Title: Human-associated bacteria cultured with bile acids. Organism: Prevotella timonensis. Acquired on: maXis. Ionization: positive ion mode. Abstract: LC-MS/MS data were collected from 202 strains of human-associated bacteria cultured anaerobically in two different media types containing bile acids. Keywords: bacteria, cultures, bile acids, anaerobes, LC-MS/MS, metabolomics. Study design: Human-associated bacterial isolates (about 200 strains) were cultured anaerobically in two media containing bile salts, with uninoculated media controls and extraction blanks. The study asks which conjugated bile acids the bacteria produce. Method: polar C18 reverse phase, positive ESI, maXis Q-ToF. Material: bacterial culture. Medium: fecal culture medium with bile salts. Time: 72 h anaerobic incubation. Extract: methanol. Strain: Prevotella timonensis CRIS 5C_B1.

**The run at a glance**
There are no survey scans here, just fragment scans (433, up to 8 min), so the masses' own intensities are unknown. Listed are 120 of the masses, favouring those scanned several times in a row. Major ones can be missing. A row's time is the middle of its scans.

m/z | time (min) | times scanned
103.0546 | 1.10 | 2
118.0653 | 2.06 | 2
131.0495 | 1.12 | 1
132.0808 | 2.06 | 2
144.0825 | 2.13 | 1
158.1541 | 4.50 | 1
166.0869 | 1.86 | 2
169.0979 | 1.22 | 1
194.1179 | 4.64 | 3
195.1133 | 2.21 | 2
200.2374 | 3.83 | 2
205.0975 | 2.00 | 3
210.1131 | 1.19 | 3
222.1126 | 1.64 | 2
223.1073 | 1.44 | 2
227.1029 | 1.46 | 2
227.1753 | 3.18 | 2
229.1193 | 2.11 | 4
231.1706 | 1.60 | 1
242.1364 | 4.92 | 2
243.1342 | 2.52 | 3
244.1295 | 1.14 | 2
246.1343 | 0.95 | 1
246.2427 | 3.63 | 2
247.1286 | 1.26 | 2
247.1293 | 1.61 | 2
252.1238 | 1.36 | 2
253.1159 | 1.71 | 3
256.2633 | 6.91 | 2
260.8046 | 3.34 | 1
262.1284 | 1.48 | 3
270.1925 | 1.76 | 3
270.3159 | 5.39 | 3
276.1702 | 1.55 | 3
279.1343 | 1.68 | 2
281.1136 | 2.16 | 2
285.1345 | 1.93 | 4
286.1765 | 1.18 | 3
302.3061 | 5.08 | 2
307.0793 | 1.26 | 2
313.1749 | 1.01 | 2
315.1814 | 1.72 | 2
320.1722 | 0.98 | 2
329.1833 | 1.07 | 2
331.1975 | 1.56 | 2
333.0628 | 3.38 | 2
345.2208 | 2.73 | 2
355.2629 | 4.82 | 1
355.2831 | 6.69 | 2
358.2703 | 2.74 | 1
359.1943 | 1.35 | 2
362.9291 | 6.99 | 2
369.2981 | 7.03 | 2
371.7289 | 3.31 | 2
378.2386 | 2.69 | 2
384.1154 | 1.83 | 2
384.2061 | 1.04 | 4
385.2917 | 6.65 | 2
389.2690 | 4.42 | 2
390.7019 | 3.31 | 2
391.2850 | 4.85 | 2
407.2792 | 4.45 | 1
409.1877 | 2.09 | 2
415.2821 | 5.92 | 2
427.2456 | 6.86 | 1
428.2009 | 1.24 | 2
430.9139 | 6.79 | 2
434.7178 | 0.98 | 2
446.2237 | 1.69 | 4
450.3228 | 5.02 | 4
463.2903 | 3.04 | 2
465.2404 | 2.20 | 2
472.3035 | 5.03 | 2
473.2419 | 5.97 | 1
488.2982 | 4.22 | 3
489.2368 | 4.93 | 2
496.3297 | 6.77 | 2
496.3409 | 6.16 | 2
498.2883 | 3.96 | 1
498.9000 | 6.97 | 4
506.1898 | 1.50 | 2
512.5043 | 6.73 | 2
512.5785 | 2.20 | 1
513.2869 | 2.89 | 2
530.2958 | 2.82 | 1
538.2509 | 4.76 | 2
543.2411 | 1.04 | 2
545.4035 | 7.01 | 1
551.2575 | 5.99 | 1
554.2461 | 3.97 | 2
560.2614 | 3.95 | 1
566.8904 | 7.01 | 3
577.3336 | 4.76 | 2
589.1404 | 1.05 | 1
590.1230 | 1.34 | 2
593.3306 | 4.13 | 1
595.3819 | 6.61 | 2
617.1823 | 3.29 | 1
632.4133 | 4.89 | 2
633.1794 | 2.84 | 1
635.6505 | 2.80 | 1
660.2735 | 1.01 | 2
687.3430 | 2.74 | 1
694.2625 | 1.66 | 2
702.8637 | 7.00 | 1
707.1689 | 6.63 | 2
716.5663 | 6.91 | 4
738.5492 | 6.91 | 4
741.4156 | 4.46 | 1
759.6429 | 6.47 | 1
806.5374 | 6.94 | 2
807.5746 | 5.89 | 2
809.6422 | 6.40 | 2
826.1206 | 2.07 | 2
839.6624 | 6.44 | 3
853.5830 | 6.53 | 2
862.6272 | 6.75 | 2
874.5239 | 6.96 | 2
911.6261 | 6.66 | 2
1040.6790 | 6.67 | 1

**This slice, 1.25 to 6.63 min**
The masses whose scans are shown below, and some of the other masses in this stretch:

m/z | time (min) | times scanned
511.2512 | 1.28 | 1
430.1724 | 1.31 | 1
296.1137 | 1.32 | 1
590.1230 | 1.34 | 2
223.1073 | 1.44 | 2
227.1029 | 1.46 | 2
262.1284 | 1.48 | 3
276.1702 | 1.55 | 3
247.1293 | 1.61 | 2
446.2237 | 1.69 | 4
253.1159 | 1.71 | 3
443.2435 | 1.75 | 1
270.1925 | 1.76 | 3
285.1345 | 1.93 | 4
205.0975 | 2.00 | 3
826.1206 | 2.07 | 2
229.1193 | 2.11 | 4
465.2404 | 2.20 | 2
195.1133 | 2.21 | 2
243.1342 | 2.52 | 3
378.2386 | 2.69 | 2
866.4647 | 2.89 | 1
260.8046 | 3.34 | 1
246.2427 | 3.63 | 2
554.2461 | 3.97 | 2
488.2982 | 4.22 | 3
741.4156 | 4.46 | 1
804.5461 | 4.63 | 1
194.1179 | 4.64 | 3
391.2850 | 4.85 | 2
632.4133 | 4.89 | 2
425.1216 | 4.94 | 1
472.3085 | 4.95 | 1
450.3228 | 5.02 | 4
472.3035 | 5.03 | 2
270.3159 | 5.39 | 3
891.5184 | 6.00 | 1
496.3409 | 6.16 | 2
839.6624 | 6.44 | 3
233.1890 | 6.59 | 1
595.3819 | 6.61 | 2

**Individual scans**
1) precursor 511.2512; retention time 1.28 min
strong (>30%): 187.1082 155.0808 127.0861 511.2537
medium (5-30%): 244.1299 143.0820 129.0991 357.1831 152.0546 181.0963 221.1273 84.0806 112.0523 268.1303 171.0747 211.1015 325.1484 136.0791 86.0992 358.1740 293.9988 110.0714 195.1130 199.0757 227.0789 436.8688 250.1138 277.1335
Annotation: Ion formula probably C22H35N6O8+. This scan alone may not settle the call.
Peak assignments: m/z 511.2537 C22H35N6O8+ (precursor); m/z 277.1335 C18H17N2O+; m/z 250.1138 C7H16N5O5+; m/z 244.1299 C10H18N3O4+; m/z 199.0757 C13H11O2+; m/z 195.1130 C10H15N2O2+; m/z 187.1082 C8H15N2O3+; m/z 181.0963 C9H13N2O2+; m/z 171.0747 C5H9N5O2+•; m/z 155.0808 C7H11N2O2+; m/z 152.0546 C4H10NO5+; m/z 143.0820 C6H11N2O2+; m/z 127.0861 C6H11N2O+; m/z 110.0714 C5H8N3+; m/z 84.0806 C5H10N+
Candidates for C22H34N6O8 [M+H]+, with the chance of each: CC(NC(=O)C1CCCN1C(=O)CNC(=O)C1CC(O)CN1C(=O)C1CCCN1C(=O)CN)C(=O)O, p=10%; none of these, p=90%

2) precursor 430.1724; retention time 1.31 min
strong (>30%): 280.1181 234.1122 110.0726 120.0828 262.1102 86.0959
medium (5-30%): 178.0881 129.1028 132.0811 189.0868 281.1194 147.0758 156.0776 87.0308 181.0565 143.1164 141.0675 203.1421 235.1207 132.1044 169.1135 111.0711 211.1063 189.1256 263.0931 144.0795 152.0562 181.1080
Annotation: C19H28NO10+; most likely C19H27NO10 as [M+H]+. No structure assigned. This scan alone may not settle the call.
Peak assignments: m/z 280.1181 C14H18NO5+; m/z 263.0931 C17H13NO2+•; m/z 235.1207 C13H17NO3+•; m/z 234.1122 C13H16NO3+; m/z 203.1421 C14H19O+; m/z 181.1080 C7H17O5+; m/z 152.0562 C4H10NO5+; m/z 132.0811 C9H10N+; m/z 86.0959 C5H12N+

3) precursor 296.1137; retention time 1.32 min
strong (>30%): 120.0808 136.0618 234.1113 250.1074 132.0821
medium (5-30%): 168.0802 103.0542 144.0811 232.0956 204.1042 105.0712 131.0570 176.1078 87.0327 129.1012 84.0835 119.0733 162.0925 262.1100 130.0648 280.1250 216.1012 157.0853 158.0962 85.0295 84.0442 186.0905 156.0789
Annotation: C14H18NO6+; most likely C14H17NO6 as [M+H]+. No structure assigned. This scan alone may not settle the call.
Peak assignments: m/z 250.1074 C13H16NO4+ (loss of CH2O2); m/z 234.1113 C13H16NO3+ (loss of CH2O3); m/z 232.0956 C13H14NO3+ (loss of CH2O2 + H2O); m/z 216.1012 C13H14NO2+ (loss of CH4O4); m/z 186.0905 C12H12NO+; m/z 176.1078 C11H14NO+; m/z 168.0802 C12H10N+; m/z 158.0962 C11H12N+; m/z 157.0853 C8H13O3+; m/z 144.0811 C10H10N+; m/z 130.0648 C9H8N+; m/z 120.0808 C8H10N+; m/z 119.0733 C8H9N+•; m/z 103.0542 C8H7+; m/z 84.0442 C4H6NO+

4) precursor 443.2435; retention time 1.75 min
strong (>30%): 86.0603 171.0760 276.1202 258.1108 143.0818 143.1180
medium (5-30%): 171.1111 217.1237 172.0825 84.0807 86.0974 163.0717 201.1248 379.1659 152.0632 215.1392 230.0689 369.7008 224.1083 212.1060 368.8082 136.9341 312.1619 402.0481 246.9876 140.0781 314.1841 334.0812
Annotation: By mass alone: 171.0760 C7H11N2O3+, 86.0603 C4H8NO+, 84.0807 C5H10N+. Commonly read as 84.0807 (lysine or pipecolate immonium), though other structures fit.

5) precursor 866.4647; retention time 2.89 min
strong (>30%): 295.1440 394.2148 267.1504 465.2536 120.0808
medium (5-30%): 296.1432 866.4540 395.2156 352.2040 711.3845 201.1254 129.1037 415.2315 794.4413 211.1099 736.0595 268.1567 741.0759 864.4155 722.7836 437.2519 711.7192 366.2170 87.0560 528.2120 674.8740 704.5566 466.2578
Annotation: By mass alone: 120.0808 C8H10N+, 87.0560 C3H7N2O+. Commonly read as 120.0808 (phenylalanine immonium), though other structures fit.

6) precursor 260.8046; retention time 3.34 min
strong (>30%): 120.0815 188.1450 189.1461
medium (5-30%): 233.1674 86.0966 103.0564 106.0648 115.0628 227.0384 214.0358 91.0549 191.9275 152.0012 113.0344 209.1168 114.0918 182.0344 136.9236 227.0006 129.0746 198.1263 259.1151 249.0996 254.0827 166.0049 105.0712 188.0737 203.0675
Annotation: Not annotated.

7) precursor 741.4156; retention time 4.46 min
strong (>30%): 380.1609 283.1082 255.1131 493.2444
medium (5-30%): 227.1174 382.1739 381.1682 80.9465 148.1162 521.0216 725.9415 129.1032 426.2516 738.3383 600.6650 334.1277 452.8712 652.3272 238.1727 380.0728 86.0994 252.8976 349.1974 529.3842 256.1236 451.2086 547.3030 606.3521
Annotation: Formula candidates: C45H61N2O3S2+, score 0.11.

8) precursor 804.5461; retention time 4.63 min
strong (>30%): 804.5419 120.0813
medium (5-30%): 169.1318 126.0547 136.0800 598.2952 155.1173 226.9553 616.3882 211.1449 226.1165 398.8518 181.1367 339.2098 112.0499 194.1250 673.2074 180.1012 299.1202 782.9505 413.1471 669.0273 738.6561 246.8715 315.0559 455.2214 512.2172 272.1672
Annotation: By mass alone: 120.0813 C8H10N+, 112.0499 C4H6N3O+. Commonly read as 120.0813 (phenylalanine immonium), though other structures fit.

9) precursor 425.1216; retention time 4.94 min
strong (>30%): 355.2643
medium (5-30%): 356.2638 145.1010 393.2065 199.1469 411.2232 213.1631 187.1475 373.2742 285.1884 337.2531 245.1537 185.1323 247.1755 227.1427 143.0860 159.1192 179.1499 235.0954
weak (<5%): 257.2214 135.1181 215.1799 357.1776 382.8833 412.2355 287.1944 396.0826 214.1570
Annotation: Ion formula probably C21H22NaO8+. This scan alone may not settle the call. Some main peaks are unassigned, so the spectrum may be mixed.

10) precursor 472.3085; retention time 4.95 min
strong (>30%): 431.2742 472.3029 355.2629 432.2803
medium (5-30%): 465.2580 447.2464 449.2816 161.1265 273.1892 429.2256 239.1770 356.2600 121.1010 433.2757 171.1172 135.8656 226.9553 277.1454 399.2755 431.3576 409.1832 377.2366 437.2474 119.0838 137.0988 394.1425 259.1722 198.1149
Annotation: Ion formula probably C28H42NO5+. This scan alone may not settle the call. Some main peaks are unassigned, so the spectrum may be mixed.

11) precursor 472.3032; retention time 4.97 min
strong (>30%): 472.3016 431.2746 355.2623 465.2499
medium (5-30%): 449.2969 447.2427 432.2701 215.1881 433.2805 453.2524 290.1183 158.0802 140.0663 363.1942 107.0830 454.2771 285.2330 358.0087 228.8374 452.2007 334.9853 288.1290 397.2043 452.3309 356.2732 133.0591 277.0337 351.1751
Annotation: Likely glycodeoxycholic acid, CC(CCC(=O)NCC(=O)O)C1CCC2C3CCC4CC(O)CCC4(C)C3CC(O)C12C or a close isomer (C26H43NO5, [M+Na]+). This scan alone may not settle the call.
Peak assignments: m/z 472.3016 C26H43NNaO5+ (precursor); m/z 432.2701 C23H39NNaO5+ (loss of C3H4); m/z 431.2746 C24H40NaO5+ (loss of C2H3N); m/z 158.0802 C7H12NO3+
Candidates for C26H43NO5 [M+Na]+, with the chance of each: glycodeoxycholic acid, CC(CCC(=O)NCC(=O)O)C1CCC2C3CCC4CC(O)CCC4(C)C3CC(O)C12C, p=28%; Glycohyodeoxycholic acid, CC(CCC(=O)NCC(=O)O)C1CCC2C3CC(O)C4CC(O)CCC4(C)C3CCC12C, p=4%; CC(CCC(=O)O)C1CCC2C3CCC4CC(OC(=O)CN)CCC4(C)C3CC(O)C12C, p=4%; none of these, p=64%

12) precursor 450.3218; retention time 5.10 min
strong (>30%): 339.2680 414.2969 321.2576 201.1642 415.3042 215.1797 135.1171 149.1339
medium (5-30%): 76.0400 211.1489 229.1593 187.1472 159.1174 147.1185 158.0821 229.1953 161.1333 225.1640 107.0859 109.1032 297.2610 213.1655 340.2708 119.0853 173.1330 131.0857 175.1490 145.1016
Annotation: Elutes with scan 11, and together they fit one molecule, C26H43NO5, as [M+Na]+ there and [M+H]+ here. C26H43NO5, seen as [M+H]+. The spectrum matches glycodeoxycholic acid, C1CC2C(CC(O)C3(C)C(C(C)CCC(=O)NCC(=O)O)CCC23)C2(C)CCC(O)CC12 (MSI level 2). Class: Steroids and steroid derivatives.
Peak assignments: m/z 339.2680 C24H35O+; m/z 321.2576 C24H33+; m/z 229.1953 C17H25+; m/z 229.1593 C16H21O+; m/z 225.1640 C17H21+; m/z 215.1797 C16H23+; m/z 211.1489 C16H19+; m/z 201.1642 C15H21+; m/z 187.1472 C14H19+; m/z 175.1490 C13H19+; m/z 173.1330 C13H17+; m/z 161.1333 C12H17+; m/z 159.1174 C12H15+; m/z 158.0821 C7H12NO3+ (*C(C)CCC(=O)NCC(=O)O); m/z 145.1016 C11H13+; m/z 135.1171 C10H15+; m/z 119.0853 C9H11+; m/z 107.0859 C8H11+

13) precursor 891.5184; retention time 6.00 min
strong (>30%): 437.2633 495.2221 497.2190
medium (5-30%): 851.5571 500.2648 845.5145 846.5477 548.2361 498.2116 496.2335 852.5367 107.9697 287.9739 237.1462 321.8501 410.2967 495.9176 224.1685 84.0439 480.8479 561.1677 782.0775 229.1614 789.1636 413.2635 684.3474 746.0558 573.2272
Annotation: Precursor loses CH2O2 to 845.5145. By mass alone: 84.0439 C4H6NO+.

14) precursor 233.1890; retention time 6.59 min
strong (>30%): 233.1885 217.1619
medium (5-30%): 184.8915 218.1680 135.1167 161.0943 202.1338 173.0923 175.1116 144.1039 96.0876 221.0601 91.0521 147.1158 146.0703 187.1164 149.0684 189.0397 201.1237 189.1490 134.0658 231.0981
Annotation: Composition C16H25O+; not identified further. This scan alone may not settle the call.

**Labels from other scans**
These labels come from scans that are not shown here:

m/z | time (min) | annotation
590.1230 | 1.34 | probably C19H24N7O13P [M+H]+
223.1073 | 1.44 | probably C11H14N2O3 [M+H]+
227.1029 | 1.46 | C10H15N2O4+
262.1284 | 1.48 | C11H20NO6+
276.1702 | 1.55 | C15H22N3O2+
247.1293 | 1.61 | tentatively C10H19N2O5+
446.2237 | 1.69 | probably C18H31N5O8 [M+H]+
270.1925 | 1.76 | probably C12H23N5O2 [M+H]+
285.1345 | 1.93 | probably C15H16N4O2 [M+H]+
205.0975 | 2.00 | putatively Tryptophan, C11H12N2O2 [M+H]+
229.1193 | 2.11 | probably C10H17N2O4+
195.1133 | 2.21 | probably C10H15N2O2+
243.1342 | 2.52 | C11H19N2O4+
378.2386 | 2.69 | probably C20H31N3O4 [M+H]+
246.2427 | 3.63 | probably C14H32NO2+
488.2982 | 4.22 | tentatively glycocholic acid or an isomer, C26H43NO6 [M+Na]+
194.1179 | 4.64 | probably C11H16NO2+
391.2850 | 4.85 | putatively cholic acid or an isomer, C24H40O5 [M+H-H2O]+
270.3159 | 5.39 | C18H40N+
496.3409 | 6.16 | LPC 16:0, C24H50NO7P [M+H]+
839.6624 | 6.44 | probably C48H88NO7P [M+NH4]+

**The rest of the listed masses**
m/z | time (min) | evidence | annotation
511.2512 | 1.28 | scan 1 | tentatively C22H35N6O8+
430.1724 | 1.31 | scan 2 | probably C19H27NO10 [M+H]+
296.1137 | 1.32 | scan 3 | probably C14H17NO6 [M+H]+
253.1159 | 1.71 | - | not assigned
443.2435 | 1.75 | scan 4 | not assigned
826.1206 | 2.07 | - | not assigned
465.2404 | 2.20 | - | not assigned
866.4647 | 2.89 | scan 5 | not assigned
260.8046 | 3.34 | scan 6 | not assigned
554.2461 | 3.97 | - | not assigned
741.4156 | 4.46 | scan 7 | not assigned
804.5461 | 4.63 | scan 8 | not assigned
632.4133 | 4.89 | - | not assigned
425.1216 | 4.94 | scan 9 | tentatively C21H22NaO8+ (the spectrum may be mixed)
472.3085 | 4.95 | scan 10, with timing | tentatively C28H42NO5+ (the spectrum may be mixed), though it may just be [M+Na]+ of the molecule that gives 450.3228 (putatively glycodeoxycholic acid)
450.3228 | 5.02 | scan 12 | putatively glycodeoxycholic acid, C26H43NO5 [M+H]+
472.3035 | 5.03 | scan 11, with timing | probably [M+Na]+ of the molecule that gives 450.3228 (putatively glycodeoxycholic acid)
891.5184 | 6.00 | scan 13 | not assigned
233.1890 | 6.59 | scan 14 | probably C16H25O+
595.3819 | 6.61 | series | likely a PEG-type polymer or detergent, one of a series 44.026 Da apart in neutral mass

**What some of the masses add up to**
- At 5.02 min, 2 masses probably come from one molecule, putatively glycodeoxycholic acid (C26H43NO5): 450.3228 [M+H]+ and 472.3035 [M+Na]+.